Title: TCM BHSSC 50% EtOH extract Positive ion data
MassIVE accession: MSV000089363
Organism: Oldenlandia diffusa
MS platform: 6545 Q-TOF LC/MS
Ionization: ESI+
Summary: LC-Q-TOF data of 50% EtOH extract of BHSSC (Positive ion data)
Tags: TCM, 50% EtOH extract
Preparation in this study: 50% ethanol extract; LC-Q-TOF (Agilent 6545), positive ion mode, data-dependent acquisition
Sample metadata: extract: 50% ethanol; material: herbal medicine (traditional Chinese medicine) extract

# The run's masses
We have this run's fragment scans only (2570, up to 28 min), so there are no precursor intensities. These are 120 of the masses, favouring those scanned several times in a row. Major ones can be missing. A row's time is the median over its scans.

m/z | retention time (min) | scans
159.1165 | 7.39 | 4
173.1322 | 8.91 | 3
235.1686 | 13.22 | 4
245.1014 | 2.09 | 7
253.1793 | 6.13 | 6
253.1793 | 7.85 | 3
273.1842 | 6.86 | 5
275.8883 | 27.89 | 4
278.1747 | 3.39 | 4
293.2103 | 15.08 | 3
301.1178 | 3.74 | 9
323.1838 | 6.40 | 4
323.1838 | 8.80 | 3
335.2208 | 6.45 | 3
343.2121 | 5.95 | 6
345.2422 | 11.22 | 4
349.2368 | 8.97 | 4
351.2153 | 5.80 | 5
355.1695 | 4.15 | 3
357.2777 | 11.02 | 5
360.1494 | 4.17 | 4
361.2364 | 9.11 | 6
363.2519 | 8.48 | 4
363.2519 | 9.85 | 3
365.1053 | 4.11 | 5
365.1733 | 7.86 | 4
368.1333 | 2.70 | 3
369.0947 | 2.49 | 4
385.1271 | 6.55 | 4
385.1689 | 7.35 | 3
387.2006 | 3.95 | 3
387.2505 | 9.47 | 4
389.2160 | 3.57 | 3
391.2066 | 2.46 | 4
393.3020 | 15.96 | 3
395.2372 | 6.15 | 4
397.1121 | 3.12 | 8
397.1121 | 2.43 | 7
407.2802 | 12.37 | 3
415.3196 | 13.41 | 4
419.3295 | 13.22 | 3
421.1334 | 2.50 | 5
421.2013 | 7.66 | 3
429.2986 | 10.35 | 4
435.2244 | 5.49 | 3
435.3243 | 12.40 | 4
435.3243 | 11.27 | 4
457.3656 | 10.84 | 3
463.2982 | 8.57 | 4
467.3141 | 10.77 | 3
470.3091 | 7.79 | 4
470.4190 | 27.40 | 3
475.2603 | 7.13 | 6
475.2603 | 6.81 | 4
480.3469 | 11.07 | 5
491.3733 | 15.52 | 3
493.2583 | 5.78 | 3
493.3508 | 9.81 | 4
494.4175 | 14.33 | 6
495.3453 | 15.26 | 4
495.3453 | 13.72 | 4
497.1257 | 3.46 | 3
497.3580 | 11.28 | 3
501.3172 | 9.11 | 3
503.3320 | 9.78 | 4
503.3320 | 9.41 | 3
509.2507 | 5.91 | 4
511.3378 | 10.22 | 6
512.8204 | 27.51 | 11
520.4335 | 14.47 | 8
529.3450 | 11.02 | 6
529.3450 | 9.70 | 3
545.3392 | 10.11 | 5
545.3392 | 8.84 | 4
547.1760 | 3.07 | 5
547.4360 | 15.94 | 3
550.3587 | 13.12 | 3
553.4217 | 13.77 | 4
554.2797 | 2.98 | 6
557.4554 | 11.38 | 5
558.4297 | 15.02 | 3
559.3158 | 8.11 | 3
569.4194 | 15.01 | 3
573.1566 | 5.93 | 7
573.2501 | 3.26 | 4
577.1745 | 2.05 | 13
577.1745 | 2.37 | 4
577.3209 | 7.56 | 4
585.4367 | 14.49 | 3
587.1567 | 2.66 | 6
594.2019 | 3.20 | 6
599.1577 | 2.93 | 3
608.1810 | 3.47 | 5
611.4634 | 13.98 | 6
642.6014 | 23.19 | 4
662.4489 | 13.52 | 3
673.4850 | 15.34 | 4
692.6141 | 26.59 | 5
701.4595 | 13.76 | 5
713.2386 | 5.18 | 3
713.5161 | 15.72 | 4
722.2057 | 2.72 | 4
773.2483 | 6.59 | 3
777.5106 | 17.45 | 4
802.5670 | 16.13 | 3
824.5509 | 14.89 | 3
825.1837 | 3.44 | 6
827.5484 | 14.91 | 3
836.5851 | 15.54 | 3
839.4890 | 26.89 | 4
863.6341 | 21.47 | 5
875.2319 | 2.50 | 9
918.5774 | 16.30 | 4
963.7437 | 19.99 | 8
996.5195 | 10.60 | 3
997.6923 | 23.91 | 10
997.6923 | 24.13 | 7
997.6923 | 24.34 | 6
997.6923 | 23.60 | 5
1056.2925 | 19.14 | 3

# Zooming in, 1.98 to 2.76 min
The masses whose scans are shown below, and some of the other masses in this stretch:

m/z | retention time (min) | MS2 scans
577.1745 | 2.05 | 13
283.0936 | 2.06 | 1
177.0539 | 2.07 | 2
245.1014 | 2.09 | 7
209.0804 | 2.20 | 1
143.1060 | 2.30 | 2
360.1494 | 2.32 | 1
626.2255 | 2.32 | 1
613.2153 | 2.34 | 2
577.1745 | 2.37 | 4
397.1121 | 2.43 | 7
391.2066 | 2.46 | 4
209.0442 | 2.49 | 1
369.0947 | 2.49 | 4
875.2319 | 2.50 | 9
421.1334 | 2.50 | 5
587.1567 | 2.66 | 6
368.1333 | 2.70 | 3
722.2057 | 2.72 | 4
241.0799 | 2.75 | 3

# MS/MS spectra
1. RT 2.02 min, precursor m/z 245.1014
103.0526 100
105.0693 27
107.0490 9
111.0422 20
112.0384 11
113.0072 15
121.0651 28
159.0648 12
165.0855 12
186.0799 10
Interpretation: Candidate ion formulas, none certain: C11H17O6+, score 0.66. Top candidate: [M+H]+ of C11H16O6. Under C11H17O6+: assigned ions: 159.0648 C7H11O4+, 121.0651 C8H9O+, 107.0490 C7H7O+, 105.0693 C8H9+, 103.0526 C8H7+.

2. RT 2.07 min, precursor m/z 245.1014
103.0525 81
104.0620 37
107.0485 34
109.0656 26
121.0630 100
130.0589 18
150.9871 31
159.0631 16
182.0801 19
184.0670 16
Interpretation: Low-mass fragments fit 109.0656 C7H9O+.

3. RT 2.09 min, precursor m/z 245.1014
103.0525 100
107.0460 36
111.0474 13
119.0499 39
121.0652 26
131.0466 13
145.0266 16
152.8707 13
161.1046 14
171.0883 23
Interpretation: Low-mass fragments fit 121.0652 C8H9O+.

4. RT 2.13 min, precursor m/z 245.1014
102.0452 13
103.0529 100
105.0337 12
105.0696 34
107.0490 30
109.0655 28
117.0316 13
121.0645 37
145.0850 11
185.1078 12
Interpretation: Ion formula probably C11H17O6+.
Fragment ions:
103.0529 C8H7+
105.0337 C7H5O+
105.0696 C8H9+ (loss of C3H8O6)
107.0490 C7H7O+ (loss of C4H10O5)
109.0655 C7H9O+ (loss of C4H8O5)
117.0316 C8H5O+
121.0645 C8H9O+ (loss of C3H8O5)
145.0850 C7H13O3+ (loss of C4H4O3)
Structure candidates for C11H16O6 [M+H]+, most likely first:
0.10 COC(=O)C1C(O)OC2OCC3C(O)CC1C23
0.90 not listed

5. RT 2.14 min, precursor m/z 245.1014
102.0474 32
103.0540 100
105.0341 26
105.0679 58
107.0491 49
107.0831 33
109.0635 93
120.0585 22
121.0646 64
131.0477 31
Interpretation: Ion formula probably C11H17O6+.
Fragment ions:
103.0540 C8H7+
105.0341 C7H5O+
107.0491 C7H7O+ (loss of C4H10O5)
109.0635 C7H9O+ (loss of C4H8O5)
121.0646 C8H9O+ (loss of C3H8O5)
131.0477 C9H7O+
Structure candidates for C11H16O6 [M+H]+, most likely first:
0.10 COC(=O)C1C(O)OC2OCC3C(O)CC1C23
0.90 not listed

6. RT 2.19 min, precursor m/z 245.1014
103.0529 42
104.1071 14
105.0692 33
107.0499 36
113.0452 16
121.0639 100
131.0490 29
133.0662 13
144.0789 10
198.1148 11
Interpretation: Low-mass fragments fit 107.0499 C7H7O+.

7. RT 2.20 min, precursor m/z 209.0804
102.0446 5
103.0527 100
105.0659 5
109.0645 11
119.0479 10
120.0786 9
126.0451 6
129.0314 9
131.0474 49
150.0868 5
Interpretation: Composition C11H13O4+; not identified further. Class: Phenols.
Fragment ions:
103.0527 C8H7+ (loss of C3H6O4)
109.0645 C7H9O+ (loss of C4H4O3)
119.0479 C8H7O+ (loss of C3H6O3)
131.0474 C9H7O+ (loss of C2H6O3)

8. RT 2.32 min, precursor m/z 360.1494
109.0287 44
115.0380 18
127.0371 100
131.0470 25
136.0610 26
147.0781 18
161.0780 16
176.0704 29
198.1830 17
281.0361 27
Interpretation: Unassigned.

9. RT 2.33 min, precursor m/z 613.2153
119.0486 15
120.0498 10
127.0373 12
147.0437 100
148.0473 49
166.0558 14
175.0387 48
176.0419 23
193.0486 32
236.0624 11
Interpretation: Likely formula C24H34O17 ([M+NH4]+, ion C24H38NO17+). What was isolated is the M+1 isotope of that ion.

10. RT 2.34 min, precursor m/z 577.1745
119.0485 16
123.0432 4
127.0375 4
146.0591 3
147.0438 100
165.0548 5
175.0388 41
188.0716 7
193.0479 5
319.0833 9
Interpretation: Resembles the [M+H]+ spectrum of asperuloside (CC(=O)OCC1=CC2OC(=O)C3=COC(OC4OC(CO)C(O)C(O)C4O)C1C32, m/z 415.1235); the precursor differs by +C6H10O5. Ion C24H33O16+, neutral C24H32O16. Treat the relationship as a lead only.
Fragment ions:
119.0485 C8H7O+
123.0432 C7H7O2+
127.0375 C6H7O3+
147.0438 C9H7O2+
165.0548 C9H9O3+
175.0388 C10H7O3+
193.0479 C10H9O4+

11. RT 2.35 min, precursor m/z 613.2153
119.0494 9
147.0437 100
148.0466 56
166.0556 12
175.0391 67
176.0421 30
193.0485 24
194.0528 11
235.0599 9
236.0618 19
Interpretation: Ion formula probably C24H38NO17+. What was isolated is the M+1 isotope of that ion.

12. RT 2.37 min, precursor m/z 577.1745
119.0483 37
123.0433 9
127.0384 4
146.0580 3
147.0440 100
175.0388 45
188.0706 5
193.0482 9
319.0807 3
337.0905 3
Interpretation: Likely formula C24H32O16 ([M+H]+, ion C24H33O16+).
Fragment ions:
119.0483 C8H7O+
123.0433 C7H7O2+
127.0384 C6H7O3+
147.0440 C9H7O2+
175.0388 C10H7O3+
193.0482 C10H9O4+

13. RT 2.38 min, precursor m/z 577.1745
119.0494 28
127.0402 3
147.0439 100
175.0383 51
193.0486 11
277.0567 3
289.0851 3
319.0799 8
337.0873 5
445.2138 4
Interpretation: Likely formula C24H32O16 ([M+H]+, ion C24H33O16+).
Fragment ions:
119.0494 C8H7O+
147.0439 C9H7O2+
175.0383 C10H7O3+
193.0486 C10H9O4+
319.0799 C16H15O7+

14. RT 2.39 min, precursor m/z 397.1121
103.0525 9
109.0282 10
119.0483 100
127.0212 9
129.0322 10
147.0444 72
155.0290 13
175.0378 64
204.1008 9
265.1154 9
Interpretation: Composition C18H21O10+; not identified further.
Fragment ions:
103.0525 C8H7+
109.0282 C6H5O2+
119.0483 C8H7O+
129.0322 C9H5O+
147.0444 C9H7O2+
175.0378 C10H7O3+

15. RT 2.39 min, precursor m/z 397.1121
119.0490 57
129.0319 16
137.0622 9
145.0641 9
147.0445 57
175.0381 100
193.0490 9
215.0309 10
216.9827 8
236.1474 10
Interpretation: Composition C18H21O10+; not identified further.
Fragment ions:
119.0490 C8H7O+
129.0319 C9H5O+
145.0641 C10H9O+
147.0445 C9H7O2+
175.0381 C10H7O3+
193.0490 C10H9O4+

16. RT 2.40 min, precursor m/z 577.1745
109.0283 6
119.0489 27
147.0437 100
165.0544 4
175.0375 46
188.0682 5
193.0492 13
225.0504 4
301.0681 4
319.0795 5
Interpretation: Composition C24H33O16+; not identified further.
Fragment ions:
109.0283 C6H5O2+
119.0489 C8H7O+
147.0437 C9H7O2+
175.0375 C10H7O3+
193.0492 C10H9O4+
319.0795 C16H15O7+

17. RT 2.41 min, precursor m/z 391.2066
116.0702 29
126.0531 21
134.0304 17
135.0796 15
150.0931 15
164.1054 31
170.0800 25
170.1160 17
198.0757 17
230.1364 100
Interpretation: Low-mass fragments fit 116.0702 C5H10NO2+. Candidate ion formulas, none certain: C17H31N2O8+, score 0.20.

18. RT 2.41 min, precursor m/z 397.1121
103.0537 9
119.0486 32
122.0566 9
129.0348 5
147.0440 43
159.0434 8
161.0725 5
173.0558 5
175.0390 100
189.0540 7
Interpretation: Composition C18H21O10+; not identified further.
Fragment ions:
103.0537 C8H7+
119.0486 C8H7O+
147.0440 C9H7O2+
159.0434 C10H7O2+
175.0390 C10H7O3+
189.0540 C11H9O3+

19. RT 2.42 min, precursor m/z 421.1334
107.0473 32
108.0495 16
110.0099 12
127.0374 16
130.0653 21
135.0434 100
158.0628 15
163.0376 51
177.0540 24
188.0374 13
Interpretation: Likely formula C17H24O12 ([M+H]+, ion C17H25O12+).
Fragment ions:
127.0374 C6H7O3+
135.0434 C8H7O2+
163.0376 C9H7O3+
177.0540 C10H9O3+
Structure candidates for C17H24O12 [M+H]+, most likely first:
0.07 6beta,7beta-epoxy-8-epi-splendoside, COC(=O)C1=COC(OC2OC(CO)C(O)C(O)C2O)C2C1C1OC1C2(O)CO
0.05 COC(=O)C1=COC(OC2OC(CO)C(O)C(O)C2O)C2C1C(O)C(=O)C2(C)O (in silico)
0.88 not listed

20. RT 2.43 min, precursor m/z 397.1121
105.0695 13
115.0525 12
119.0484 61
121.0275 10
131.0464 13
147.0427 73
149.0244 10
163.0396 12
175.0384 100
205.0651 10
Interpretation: Composition C18H21O10+; not identified further.
Fragment ions:
105.0695 C8H9+
115.0525 C9H7+
119.0484 C8H7O+
121.0275 C7H5O2+
147.0427 C9H7O2+
163.0396 C9H7O3+
175.0384 C10H7O3+
205.0651 C15H9O+

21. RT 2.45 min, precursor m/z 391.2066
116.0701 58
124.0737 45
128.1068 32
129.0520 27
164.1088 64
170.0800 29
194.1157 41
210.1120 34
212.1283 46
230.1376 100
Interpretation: Low-mass fragments fit 116.0701 C5H10NO2+.

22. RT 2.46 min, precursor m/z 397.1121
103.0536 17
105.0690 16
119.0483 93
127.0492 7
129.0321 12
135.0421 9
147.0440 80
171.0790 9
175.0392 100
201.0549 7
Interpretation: Composition C18H21O10+; not identified further.
Fragment ions:
103.0536 C8H7+
105.0690 C8H9+
119.0483 C8H7O+
129.0321 C9H5O+
147.0440 C9H7O2+
171.0790 C12H11O+
175.0392 C10H7O3+
201.0549 C12H9O3+ (loss of C6H12O7)

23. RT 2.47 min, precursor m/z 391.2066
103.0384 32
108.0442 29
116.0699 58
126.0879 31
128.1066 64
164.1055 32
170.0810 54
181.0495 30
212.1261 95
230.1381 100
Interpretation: Low-mass fragments fit 116.0699 C5H10NO2+, 103.0384 C4H7O3+. Candidate ion formulas, none certain: C17H31N2O8+, score 0.17.

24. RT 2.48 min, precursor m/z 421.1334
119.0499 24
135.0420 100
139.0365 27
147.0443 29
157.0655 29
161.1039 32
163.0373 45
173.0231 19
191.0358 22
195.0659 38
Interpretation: Likely formula C17H24O12 ([M+H]+, ion C17H25O12+).

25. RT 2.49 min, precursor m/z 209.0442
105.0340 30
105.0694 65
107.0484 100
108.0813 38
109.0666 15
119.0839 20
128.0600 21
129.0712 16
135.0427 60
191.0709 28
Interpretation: Ion formula probably C10H9O5+.
Fragment ions:
105.0340 C7H5O+ (loss of C3H4O4)
107.0484 C7H7O+ (loss of C3H2O4)
135.0427 C8H7O2+ (loss of C2H2O3)

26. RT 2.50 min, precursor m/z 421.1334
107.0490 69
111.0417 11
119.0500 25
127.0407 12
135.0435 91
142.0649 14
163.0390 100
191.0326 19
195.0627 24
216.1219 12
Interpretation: Likely formula C17H24O12 ([M+H]+, ion C17H25O12+).
Fragment ions:
107.0490 C7H7O+
119.0500 C8H7O+
135.0435 C8H7O2+
163.0390 C9H7O3+
191.0326 C10H7O4+

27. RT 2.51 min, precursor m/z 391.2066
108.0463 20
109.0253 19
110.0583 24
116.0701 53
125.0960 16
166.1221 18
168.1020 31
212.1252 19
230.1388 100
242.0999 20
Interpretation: Low-mass fragments fit 116.0701 C5H10NO2+.

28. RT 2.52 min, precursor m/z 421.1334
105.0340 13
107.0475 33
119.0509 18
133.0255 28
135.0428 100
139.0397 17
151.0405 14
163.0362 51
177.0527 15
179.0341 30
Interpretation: Ion formula probably C17H25O12+.
Fragment ions:
105.0340 C7H5O+
107.0475 C7H7O+
135.0428 C8H7O2+
139.0397 C7H7O3+
177.0527 C10H9O3+
179.0341 C9H7O4+
Structure candidates for C17H24O12 [M+H]+, most likely first:
0.15 10-Carboxyloganin, COC(=O)C1=COC(OC2OC(CO)C(O)C(O)C2O)C2C1CC(O)C2C(=O)O
0.03 6beta,7beta-epoxy-8-epi-splendoside, COC(=O)C1=COC(OC2OC(CO)C(O)C(O)C2O)C2C1C1OC1C2(O)CO
0.82 not listed

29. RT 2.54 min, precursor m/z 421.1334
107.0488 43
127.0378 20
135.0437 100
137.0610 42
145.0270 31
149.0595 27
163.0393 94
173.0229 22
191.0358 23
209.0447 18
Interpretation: Likely formula C17H24O12 ([M+H]+, ion C17H25O12+).
Fragment ions:
107.0488 C7H7O+
127.0378 C6H7O3+
135.0437 C8H7O2+
145.0270 C9H5O2+
149.0595 C9H9O2+
163.0393 C9H7O3+
209.0447 C10H9O5+

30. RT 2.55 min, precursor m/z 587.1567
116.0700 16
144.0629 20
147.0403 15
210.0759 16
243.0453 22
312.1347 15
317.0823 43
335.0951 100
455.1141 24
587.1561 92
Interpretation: Ion formula probably C23H32NaO16+.
Fragment ions:
147.0403 C7H8NaO2+
455.1141 C18H24NaO12+ (loss of C5H8O4)
587.1561 C23H32NaO16+ precursor

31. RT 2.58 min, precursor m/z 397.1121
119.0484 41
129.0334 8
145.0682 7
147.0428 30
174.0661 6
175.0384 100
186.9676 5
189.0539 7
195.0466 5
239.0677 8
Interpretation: Composition C18H21O10+; not identified further.
Fragment ions:
119.0484 C8H7O+
129.0334 C9H5O+
147.0428 C9H7O2+
175.0384 C10H7O3+
189.0539 C11H9O3+
239.0677 C15H11O3+

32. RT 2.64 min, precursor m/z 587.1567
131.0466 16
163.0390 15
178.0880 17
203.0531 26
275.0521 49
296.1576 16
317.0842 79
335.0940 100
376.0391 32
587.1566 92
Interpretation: Ion formula probably C23H32NaO16+.
Fragment ions:
131.0466 C7H8NaO+
163.0390 C9H7O3+
587.1566 C23H32NaO16+ precursor

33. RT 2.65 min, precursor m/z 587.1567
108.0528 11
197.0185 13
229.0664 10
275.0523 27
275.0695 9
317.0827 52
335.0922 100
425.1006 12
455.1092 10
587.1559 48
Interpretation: Likely formula C23H32O16 ([M+Na]+, ion C23H32NaO16+). Another ion of the same compound would help confirm this.
Fragment ions:
197.0185 C10H6NaO3+
229.0664 C8H14NaO6+
275.0695 C18H11O3+
425.1006 C17H22NaO11+ (loss of C6H10O5)
587.1559 C23H32NaO16+ precursor

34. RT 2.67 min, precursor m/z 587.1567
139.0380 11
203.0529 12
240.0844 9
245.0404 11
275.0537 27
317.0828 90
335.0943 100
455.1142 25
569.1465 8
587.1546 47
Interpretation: Ion formula probably C23H32NaO16+. Another ion of the same compound would help confirm this.
Fragment ions:
139.0380 C7H7O3+
245.0404 C11H10NaO5+
455.1142 C18H24NaO12+ (loss of C5H8O4)
569.1465 C23H30NaO15+ (loss of H2O)
587.1546 C23H32NaO16+ precursor

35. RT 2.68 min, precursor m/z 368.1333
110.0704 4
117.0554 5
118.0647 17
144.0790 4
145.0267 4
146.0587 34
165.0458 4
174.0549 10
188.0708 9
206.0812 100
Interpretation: Ion formula probably C17H22NO8+.
Fragment ions:
117.0554 C5H9O3+
118.0647 C8H8N+
144.0790 C10H10N+
146.0587 C9H8NO+
174.0549 C10H8NO2+ (loss of C7H14O6)
188.0708 C11H10NO2+ (loss of C6H12O6)
206.0812 C11H12NO3+ (loss of C6H10O5)

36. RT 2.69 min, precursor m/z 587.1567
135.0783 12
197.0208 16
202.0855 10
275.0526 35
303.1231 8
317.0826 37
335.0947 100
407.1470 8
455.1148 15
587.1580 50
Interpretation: Likely formula C23H32O16 ([M+Na]+, ion C23H32NaO16+). Another ion of the same compound would help confirm this.
Fragment ions:
135.0783 C7H12NaO+
197.0208 C10H6NaO3+
303.1231 C17H19O5+
317.0826 C11H18NaO9+
455.1148 C18H24NaO12+ (loss of C5H8O4)
587.1580 C23H32NaO16+ precursor

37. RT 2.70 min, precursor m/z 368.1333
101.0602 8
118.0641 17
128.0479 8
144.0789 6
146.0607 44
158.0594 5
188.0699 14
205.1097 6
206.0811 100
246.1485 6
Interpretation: Ion formula probably C17H22NO8+.
Fragment ions:
101.0602 C5H9O2+
118.0641 C8H8N+
128.0479 C9H6N+
144.0789 C10H10N+
146.0607 C9H8NO+
158.0594 C10H8NO+
188.0699 C11H10NO2+ (loss of C6H12O6)
206.0811 C11H12NO3+ (loss of C6H10O5)
246.1485 C15H20NO2+ (loss of C2H2O6)

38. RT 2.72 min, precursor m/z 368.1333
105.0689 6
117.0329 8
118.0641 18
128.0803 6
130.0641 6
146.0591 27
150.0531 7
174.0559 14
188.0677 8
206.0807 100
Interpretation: Likely formula C17H21NO8 ([M+H]+, ion C17H22NO8+).
Fragment ions:
105.0689 C8H9+
117.0329 C8H5O+
118.0641 C8H8N+
130.0641 C9H8N+
146.0591 C9H8NO+
150.0531 C8H8NO2+
174.0559 C10H8NO2+ (loss of C7H14O6)
206.0807 C11H12NO3+ (loss of C6H10O5)

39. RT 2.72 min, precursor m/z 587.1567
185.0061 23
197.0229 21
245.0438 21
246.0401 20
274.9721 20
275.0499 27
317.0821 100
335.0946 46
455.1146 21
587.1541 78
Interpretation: Likely formula C23H32O16 ([M+Na]+, ion C23H32NaO16+). Another ion of the same compound would help confirm this.
Fragment ions:
245.0438 C13H9O5+
455.1146 C18H24NaO12+ (loss of C5H8O4)
587.1541 C23H32NaO16+ precursor

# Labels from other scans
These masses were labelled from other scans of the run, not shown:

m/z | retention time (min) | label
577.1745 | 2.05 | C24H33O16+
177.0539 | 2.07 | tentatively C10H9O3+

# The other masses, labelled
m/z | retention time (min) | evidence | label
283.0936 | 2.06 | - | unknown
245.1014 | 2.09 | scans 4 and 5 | tentatively C11H17O6+
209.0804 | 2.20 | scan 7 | C11H13O4+
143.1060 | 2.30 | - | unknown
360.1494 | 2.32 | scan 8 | unknown
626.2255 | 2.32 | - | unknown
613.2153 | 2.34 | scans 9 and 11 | perhaps an isotope peak of C24H38NO17+
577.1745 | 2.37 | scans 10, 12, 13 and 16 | probably C24H32O16 [M+H]+
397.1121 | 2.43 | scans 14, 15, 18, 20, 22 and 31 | C18H21O10+
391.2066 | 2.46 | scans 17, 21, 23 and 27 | unknown
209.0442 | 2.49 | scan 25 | tentatively C10H9O5+
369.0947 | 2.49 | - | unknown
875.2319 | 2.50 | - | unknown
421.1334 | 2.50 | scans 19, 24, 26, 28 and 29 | probably C17H24O12 [M+H]+
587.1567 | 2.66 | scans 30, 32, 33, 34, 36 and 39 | probably C23H32O16 [M+Na]+
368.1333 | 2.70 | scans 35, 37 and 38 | probably C17H21NO8 [M+H]+
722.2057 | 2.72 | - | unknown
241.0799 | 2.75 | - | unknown